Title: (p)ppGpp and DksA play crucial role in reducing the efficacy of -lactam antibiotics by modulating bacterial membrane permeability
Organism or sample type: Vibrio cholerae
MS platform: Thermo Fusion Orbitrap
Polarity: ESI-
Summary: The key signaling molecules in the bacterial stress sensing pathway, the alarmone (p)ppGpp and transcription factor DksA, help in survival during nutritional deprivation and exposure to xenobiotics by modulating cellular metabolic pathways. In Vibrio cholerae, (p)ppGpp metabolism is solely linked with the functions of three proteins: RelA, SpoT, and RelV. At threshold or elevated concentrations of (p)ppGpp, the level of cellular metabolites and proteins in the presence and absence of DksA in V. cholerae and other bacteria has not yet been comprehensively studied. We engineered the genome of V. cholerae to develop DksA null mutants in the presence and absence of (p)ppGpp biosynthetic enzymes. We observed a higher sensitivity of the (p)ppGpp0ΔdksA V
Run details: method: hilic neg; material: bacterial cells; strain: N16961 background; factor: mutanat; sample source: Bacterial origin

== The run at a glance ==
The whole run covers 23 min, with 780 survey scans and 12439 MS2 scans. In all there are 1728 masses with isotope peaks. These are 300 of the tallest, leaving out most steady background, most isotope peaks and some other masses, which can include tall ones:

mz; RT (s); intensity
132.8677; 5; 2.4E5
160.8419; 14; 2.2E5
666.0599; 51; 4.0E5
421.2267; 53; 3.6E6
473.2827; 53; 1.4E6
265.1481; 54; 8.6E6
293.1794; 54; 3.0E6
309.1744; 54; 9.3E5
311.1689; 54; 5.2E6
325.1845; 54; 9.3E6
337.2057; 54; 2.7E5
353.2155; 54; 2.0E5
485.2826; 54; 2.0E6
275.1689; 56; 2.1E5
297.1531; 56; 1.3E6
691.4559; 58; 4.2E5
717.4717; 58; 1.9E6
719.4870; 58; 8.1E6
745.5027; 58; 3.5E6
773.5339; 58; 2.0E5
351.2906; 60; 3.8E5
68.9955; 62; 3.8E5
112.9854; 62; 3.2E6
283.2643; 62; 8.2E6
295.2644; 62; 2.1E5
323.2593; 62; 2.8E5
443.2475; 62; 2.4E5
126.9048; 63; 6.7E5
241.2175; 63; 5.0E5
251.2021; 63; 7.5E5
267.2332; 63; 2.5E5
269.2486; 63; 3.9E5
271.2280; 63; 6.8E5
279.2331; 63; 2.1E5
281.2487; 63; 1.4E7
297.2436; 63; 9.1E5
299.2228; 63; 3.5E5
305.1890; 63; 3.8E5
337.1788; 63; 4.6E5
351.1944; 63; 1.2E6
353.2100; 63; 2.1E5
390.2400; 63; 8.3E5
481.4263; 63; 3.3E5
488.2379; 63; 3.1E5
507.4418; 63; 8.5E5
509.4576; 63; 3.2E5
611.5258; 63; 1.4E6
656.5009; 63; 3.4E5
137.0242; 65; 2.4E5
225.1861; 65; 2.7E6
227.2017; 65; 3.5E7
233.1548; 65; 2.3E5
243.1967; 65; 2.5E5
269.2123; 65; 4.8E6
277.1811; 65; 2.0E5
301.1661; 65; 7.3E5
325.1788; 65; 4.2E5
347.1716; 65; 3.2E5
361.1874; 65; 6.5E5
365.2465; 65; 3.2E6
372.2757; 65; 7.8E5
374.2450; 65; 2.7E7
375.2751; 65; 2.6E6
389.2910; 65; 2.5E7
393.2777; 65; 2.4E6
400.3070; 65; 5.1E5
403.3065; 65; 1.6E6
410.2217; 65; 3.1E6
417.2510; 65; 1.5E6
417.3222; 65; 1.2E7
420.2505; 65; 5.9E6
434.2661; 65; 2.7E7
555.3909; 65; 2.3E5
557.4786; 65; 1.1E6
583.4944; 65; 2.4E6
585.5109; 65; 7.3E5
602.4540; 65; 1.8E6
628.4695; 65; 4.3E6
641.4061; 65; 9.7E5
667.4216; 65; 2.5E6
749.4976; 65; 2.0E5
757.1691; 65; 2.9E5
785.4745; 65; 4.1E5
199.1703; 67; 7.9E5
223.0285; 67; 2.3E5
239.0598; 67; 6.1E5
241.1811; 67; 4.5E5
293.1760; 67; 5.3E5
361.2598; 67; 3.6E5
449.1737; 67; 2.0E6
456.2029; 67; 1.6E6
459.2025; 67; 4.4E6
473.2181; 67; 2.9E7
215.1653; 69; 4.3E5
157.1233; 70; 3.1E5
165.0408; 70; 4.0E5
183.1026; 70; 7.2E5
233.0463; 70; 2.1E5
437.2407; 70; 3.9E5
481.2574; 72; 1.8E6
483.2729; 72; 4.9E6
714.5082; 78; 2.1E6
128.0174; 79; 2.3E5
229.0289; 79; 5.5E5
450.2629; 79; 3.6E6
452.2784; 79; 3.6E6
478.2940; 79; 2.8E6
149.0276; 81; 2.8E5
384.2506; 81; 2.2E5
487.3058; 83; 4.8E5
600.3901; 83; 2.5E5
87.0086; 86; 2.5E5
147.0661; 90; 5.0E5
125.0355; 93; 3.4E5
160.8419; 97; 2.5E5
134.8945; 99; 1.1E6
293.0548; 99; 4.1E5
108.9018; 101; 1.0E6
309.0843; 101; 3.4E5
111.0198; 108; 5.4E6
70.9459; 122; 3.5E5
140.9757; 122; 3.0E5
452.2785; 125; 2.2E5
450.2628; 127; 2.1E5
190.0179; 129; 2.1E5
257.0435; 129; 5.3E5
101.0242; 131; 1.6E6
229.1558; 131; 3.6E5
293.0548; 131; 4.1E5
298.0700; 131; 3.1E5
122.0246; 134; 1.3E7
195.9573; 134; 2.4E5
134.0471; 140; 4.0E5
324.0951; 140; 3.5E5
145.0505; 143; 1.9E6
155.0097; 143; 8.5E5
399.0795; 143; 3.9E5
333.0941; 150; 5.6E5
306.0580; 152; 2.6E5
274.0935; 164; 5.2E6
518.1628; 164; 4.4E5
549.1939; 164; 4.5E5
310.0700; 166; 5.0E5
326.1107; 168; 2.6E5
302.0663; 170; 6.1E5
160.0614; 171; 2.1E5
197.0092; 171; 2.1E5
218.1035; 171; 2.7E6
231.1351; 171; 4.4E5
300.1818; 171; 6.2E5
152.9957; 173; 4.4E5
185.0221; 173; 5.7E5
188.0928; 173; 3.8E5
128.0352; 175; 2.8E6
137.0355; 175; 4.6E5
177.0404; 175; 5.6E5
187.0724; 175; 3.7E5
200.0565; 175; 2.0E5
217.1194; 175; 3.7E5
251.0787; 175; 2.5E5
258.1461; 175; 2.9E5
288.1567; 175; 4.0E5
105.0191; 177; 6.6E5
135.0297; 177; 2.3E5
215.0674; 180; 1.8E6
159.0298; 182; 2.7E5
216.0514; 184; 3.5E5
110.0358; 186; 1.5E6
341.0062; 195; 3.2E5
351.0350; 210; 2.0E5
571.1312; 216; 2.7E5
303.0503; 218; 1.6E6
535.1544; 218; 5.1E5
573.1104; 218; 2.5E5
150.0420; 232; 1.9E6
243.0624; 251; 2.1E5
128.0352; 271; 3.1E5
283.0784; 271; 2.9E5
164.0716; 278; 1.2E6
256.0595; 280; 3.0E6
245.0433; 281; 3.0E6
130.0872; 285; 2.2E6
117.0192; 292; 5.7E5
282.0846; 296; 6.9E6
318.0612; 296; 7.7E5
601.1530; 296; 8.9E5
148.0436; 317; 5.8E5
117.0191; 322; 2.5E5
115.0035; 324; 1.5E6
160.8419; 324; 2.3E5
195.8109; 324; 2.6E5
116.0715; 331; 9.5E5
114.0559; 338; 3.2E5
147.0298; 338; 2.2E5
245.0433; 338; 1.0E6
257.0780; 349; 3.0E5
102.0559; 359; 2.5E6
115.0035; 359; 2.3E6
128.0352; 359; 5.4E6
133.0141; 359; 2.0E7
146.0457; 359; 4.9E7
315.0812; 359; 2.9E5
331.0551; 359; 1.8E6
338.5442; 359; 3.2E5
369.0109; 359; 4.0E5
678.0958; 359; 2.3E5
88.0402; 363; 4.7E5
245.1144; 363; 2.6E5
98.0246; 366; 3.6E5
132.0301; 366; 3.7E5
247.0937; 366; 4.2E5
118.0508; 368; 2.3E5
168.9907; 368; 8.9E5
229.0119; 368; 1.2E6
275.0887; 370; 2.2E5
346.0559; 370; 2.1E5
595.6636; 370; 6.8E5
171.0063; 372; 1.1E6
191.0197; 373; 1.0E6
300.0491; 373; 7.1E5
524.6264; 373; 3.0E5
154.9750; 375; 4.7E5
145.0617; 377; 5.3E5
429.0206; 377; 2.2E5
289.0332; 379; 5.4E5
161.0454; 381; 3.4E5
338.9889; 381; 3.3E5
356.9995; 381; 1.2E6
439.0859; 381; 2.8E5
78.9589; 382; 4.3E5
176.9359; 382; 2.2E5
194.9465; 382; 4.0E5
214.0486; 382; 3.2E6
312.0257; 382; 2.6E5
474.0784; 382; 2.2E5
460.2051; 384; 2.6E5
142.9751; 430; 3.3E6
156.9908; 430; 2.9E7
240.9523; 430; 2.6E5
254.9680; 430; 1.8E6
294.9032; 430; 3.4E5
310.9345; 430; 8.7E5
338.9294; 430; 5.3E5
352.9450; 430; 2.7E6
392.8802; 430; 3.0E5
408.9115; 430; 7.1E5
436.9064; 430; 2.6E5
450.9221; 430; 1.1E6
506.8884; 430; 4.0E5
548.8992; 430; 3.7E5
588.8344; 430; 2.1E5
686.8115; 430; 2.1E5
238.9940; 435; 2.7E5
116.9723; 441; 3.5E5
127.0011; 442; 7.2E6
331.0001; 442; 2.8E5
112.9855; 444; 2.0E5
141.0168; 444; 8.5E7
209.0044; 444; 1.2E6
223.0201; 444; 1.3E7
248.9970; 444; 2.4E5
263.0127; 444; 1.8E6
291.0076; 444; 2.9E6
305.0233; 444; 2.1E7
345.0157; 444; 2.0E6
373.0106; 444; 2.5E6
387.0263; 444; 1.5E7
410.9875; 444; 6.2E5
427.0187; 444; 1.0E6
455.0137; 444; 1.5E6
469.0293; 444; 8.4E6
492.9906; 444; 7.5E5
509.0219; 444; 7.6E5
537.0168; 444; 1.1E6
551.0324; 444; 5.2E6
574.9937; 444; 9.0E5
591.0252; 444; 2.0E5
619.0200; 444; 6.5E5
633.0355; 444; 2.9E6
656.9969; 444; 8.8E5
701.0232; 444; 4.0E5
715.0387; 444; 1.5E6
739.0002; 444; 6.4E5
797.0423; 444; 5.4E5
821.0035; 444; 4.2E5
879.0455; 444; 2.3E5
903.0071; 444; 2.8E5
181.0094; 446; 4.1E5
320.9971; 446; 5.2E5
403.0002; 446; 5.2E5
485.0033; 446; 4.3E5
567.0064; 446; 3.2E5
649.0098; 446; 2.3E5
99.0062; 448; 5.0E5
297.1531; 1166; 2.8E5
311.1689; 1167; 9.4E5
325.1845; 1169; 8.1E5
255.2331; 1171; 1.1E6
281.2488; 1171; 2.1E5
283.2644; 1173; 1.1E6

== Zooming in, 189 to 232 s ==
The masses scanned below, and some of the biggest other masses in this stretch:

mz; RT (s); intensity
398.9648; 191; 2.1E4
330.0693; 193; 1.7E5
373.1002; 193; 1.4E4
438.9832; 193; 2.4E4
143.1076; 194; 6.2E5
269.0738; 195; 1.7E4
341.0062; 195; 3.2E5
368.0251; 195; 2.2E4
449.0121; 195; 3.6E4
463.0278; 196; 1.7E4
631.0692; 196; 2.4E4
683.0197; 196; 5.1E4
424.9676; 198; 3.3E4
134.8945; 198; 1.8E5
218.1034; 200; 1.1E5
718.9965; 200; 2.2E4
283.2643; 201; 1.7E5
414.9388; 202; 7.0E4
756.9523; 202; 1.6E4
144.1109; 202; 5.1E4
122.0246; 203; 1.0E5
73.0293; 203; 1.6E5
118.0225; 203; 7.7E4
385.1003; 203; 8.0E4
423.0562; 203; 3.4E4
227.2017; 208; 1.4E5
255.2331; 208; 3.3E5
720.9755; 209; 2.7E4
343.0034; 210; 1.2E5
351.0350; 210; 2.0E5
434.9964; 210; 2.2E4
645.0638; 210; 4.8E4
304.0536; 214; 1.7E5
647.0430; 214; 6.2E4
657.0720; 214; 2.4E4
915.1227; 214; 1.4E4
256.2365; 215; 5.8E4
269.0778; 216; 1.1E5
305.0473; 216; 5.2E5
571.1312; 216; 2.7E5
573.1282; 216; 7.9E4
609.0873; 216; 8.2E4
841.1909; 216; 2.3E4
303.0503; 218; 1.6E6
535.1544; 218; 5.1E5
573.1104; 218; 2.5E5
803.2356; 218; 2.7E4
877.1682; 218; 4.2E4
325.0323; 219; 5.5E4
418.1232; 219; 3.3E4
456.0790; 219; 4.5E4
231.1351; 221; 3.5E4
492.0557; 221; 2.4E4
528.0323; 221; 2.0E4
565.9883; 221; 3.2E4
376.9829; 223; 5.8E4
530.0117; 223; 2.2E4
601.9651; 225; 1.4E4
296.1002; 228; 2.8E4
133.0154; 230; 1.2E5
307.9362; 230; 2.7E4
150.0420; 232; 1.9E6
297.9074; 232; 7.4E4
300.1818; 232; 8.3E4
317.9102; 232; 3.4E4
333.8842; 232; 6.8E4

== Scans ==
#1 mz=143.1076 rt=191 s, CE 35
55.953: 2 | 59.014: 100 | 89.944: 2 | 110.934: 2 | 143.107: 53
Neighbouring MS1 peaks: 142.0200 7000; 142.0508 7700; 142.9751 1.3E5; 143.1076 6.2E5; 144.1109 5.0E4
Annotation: Ion C8H15O2-, likely [M-H]- of C8H16O2; structure open. Confidence 0.74.
Fragment ions: 143.107 C8H15O2- precursor; 59.014 C2H3O2-
Ranked candidates for C8H16O2 [M-H]-: Hexyl acetate, CCCCCCOC(C)=O 25%; something else 75%

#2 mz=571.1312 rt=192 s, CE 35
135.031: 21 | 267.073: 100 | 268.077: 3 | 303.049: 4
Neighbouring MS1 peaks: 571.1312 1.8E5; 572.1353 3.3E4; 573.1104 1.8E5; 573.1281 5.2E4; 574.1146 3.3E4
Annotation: Composition C20H24ClN8O10-; not identified further. Another ion of the same compound would help confirm this. Confidence 0.97.
Fragment ions: 135.031 C5H3N4O-

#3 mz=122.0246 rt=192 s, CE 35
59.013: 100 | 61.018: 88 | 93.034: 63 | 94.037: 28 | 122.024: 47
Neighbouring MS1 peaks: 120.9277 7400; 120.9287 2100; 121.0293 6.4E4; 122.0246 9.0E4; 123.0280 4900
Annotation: Best ion formula, uncertain: C6H4NO2-. This scan alone may not settle the call.

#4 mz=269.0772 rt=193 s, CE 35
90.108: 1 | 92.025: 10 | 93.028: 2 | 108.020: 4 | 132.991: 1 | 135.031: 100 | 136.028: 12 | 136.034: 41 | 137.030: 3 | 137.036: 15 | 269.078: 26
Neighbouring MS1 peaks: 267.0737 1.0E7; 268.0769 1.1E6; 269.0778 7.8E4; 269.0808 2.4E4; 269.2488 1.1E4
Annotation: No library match. No formula scored well.

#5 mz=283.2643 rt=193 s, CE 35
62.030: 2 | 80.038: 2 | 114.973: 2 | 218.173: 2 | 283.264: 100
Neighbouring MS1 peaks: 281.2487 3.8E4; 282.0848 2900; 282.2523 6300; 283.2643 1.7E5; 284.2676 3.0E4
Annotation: Best ion formula, uncertain: C18H35O2-.

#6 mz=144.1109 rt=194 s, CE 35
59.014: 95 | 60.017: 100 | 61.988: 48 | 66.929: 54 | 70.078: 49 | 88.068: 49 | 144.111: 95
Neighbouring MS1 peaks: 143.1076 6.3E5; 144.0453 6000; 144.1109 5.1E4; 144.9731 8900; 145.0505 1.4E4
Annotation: Composition C8H15O2-; not identified further. The selected precursor is its M+1 isotope peak.

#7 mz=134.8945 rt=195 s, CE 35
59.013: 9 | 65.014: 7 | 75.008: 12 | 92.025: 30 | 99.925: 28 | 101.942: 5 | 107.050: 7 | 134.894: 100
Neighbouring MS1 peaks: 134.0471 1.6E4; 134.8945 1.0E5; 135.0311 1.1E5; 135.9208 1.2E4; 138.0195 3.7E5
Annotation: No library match. No formula scored well. The spectrum may be mixed.

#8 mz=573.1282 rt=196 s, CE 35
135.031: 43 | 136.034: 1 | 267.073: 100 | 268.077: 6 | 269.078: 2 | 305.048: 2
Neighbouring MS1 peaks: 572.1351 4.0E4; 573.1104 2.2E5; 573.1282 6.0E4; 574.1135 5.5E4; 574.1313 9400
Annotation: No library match. No formula scored well. The spectrum may be mixed.

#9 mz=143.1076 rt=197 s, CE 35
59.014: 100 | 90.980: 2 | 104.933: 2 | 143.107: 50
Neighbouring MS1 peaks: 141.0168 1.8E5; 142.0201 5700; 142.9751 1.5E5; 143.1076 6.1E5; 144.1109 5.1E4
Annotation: Ion C8H15O2-, likely [M-H]- of C8H16O2; structure open. Confidence 0.75.
Fragment ions: 143.107 C8H15O2- precursor; 59.014 C2H3O2-
Ranked candidates for C8H16O2 [M-H]-: Hexyl acetate, CCCCCCOC(C)=O 25%; something else 75%

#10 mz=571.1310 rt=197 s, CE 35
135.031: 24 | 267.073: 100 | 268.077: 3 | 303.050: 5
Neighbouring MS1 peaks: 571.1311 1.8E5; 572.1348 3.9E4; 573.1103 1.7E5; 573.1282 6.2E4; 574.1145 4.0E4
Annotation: Composition C20H24ClN8O10-; not identified further. Another ion of the same compound would help confirm this. Confidence 0.96.
Fragment ions: 135.031 C5H3N4O-

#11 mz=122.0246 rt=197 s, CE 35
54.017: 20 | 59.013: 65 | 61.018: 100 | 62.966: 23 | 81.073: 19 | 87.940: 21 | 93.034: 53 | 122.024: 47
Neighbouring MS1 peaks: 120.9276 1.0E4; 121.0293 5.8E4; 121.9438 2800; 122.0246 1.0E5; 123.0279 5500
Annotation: Best ion formula, uncertain: C6H4NO2-. This scan alone may not settle the call.

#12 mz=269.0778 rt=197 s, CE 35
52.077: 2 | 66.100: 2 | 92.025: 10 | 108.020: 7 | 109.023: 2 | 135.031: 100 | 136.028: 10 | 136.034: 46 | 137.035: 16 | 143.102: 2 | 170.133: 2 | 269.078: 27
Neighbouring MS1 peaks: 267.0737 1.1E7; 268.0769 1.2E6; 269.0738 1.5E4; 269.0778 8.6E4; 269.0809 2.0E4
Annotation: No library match. No formula scored well.

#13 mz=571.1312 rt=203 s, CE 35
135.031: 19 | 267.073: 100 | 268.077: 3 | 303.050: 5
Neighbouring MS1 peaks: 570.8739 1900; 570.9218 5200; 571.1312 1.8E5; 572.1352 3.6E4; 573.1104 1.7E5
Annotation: Composition C20H24ClN8O10-; not identified further. Another ion of the same compound would help confirm this. Confidence 0.97.
Fragment ions: 135.031 C5H3N4O-

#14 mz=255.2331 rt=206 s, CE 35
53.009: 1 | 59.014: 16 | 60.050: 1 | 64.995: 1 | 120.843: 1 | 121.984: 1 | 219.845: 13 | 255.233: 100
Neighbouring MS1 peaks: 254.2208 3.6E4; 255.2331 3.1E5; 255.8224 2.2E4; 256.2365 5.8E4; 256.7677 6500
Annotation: Composition C16H31O2-; not identified further. Confidence 0.93.
Fragment ions: 255.233 C16H31O2- precursor; 59.014 C2H3O2-
Ranked candidates for C16H32O2 [M-H]-: Tetradecyl acetate, CCCCCCCCCCCCCCOC(C)=O 13%; tetradecan-2-yl acetate, CCCCCCCCCCCCC(C)OC(C)=O 5%; tetradecan-6-yl acetate, CCCCCCCCC(CCCCC)OC(C)=O 4%; tetradecan-7-yl acetate, CCCCCCCC(CCCCCC)OC(C)=O 3%; something else 75%

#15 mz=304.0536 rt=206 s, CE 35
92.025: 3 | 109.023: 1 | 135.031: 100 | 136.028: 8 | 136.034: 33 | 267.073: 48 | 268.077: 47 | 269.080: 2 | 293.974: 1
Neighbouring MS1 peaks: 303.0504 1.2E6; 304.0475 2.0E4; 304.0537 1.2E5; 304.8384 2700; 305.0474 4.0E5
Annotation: Ion C10H12ClN4O5-, likely [M-H]- of C10H13ClN4O5; structure open. The selected precursor is its M+1 isotope peak. Confidence 0.90.

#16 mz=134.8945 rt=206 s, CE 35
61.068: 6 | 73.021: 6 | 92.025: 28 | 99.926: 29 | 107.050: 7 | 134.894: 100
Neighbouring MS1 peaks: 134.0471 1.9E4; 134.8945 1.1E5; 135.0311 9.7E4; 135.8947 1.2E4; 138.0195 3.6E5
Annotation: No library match. No formula scored well. The spectrum may be mixed.

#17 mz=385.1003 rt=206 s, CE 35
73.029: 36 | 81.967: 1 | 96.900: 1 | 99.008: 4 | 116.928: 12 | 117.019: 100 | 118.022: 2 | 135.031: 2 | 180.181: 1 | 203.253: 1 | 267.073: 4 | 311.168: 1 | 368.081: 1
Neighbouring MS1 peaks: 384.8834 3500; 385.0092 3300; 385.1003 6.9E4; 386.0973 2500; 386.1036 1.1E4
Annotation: Best ion formula, uncertain: C14H17N4O9-. Another ion of the same compound would help confirm this. Confidence 0.69.
Fragment ions: 117.019 C4H5O4-; 73.029 C3H5O2-

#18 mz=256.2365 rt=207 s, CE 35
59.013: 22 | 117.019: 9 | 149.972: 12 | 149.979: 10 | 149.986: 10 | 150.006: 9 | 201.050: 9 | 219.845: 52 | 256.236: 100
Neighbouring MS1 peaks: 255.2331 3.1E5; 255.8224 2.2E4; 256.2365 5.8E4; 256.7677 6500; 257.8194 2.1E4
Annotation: Composition C16H31O2-; not identified further. The selected precursor is its M+1 isotope peak.

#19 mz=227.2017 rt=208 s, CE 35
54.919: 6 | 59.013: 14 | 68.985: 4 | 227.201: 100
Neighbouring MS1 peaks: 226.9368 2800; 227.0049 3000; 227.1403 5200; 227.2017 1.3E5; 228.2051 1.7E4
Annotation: Ion C14H27O2-, likely [M-H]- of C14H28O2; structure open. Confidence 0.74.
Fragment ions: 227.201 C14H27O2- precursor; 59.013 C2H3O2-
Ranked candidates for C14H28O2 [M-H]-: Dodecyl acetate, CCCCCCCCCCCCOC(C)=O 22%; something else 78%

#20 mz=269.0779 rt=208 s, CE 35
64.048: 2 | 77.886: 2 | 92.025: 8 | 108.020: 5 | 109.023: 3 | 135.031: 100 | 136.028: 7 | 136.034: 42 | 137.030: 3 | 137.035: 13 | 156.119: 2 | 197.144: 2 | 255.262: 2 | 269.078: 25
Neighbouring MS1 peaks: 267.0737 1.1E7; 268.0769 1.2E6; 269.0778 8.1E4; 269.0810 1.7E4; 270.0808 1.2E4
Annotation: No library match. No formula scored well.

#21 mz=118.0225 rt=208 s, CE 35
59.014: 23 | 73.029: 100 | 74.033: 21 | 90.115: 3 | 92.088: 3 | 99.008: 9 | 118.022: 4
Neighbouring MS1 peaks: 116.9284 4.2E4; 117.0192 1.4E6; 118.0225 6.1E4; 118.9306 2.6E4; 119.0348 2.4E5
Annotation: Likely Succinic acid, O=C(O)CCC(=O)O (C4H6O4, [M-H]-). The selected precursor is its M+1 isotope peak. Confidence 0.81.

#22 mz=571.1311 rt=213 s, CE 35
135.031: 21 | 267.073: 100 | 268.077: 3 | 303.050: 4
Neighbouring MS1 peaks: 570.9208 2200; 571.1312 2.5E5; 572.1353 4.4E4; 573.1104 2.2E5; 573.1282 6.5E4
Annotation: Composition C20H24ClN8O10-; not identified further. Another ion of the same compound would help confirm this. Confidence 0.97.
Fragment ions: 135.031 C5H3N4O-

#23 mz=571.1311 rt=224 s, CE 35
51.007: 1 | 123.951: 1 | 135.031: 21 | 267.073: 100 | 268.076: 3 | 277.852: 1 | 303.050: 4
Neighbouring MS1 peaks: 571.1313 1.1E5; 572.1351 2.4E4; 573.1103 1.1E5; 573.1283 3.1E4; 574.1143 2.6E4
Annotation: Composition C20H24ClN8O10-; not identified further. Another ion of the same compound would help confirm this. Confidence 0.97.
Fragment ions: 135.031 C5H3N4O-

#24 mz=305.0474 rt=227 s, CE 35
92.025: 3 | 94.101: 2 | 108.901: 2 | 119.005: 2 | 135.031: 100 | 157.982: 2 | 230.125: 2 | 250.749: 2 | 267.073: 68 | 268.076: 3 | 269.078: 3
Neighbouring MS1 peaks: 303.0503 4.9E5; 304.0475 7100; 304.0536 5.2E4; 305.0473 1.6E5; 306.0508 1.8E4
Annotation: Ion C10H12ClN4O5-, likely [M-H]- of C10H13ClN4O5; structure open. The selected precursor is its M+2 isotope peak. Confidence 0.83.

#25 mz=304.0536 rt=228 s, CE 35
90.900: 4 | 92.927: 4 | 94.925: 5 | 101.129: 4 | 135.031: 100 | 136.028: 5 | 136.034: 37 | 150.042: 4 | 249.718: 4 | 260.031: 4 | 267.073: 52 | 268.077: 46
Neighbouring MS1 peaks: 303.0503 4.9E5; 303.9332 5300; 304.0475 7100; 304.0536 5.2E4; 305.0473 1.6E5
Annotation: Ion C10H12ClN4O5-, likely [M-H]- of C10H13ClN4O5; structure open. The selected precursor is its M+1 isotope peak. Confidence 0.83.

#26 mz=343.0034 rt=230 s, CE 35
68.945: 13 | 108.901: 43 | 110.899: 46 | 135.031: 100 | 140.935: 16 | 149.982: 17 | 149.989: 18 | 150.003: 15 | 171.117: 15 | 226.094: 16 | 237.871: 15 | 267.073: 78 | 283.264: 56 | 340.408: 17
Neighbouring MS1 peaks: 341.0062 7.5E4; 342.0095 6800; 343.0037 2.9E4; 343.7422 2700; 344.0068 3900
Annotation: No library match. No formula scored well.

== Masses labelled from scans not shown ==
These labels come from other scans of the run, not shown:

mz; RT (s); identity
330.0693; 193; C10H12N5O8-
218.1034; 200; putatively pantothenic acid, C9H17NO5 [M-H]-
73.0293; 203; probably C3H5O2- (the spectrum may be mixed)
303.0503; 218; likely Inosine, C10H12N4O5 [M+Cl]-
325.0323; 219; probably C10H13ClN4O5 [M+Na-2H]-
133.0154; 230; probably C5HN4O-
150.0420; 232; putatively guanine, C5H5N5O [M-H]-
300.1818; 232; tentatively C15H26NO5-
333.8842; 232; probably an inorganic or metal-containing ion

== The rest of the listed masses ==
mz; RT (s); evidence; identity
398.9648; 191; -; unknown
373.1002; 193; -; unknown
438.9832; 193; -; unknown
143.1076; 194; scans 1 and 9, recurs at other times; probably C8H16O2 [M-H]- (perhaps background, or a peak's tail)
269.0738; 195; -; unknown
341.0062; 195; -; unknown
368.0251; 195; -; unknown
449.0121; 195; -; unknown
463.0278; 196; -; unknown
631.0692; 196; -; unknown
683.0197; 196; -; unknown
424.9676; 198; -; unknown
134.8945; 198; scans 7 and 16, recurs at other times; unknown (perhaps background, or a peak's tail)
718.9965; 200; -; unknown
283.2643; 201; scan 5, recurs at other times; tentatively C18H35O2- (perhaps background, or a peak's tail)
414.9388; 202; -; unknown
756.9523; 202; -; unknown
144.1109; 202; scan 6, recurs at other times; perhaps an isotope peak of C8H15O2- (perhaps background, or a peak's tail)
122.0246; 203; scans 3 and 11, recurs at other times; tentatively C6H4NO2- (perhaps background, or a peak's tail)
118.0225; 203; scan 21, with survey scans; probably an isotope peak of 117.0192
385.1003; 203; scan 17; tentatively C14H17N4O9-
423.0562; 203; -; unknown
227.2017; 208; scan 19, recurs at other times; probably C14H28O2 [M-H]- (perhaps background, or a peak's tail)
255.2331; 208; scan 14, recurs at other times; C16H31O2- (perhaps background, or a peak's tail)
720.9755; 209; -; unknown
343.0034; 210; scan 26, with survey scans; probably an isotope peak of 341.0062
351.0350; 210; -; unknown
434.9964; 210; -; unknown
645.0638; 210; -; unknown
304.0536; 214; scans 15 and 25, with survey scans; probably an isotope peak of 303.0503
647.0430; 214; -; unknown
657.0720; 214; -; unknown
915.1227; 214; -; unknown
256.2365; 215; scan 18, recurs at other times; perhaps an isotope peak of C16H31O2- (perhaps background, or a peak's tail)
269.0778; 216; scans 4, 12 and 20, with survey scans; probably an isotope peak of 267.0737
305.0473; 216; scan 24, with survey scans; probably an isotope peak of 303.0503
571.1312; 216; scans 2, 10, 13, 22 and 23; probably C20H24ClN8O10-
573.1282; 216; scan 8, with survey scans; probably an isotope peak of 571.1312
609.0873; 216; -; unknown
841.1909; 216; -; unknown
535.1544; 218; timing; probably [2M-H]- of the molecule that gives 303.0503 (likely Inosine)
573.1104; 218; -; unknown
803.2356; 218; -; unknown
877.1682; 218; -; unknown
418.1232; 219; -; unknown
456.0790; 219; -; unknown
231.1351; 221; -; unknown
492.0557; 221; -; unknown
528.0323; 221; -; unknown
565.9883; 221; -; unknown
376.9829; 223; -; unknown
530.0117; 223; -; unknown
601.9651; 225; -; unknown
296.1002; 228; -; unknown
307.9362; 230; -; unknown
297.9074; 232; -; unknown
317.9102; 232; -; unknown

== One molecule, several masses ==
- At 218 s, 2 masses probably come from one molecule, likely Inosine (C10H12N4O5): 303.0503 [M+Cl]- and 535.1544 [2M-H]-.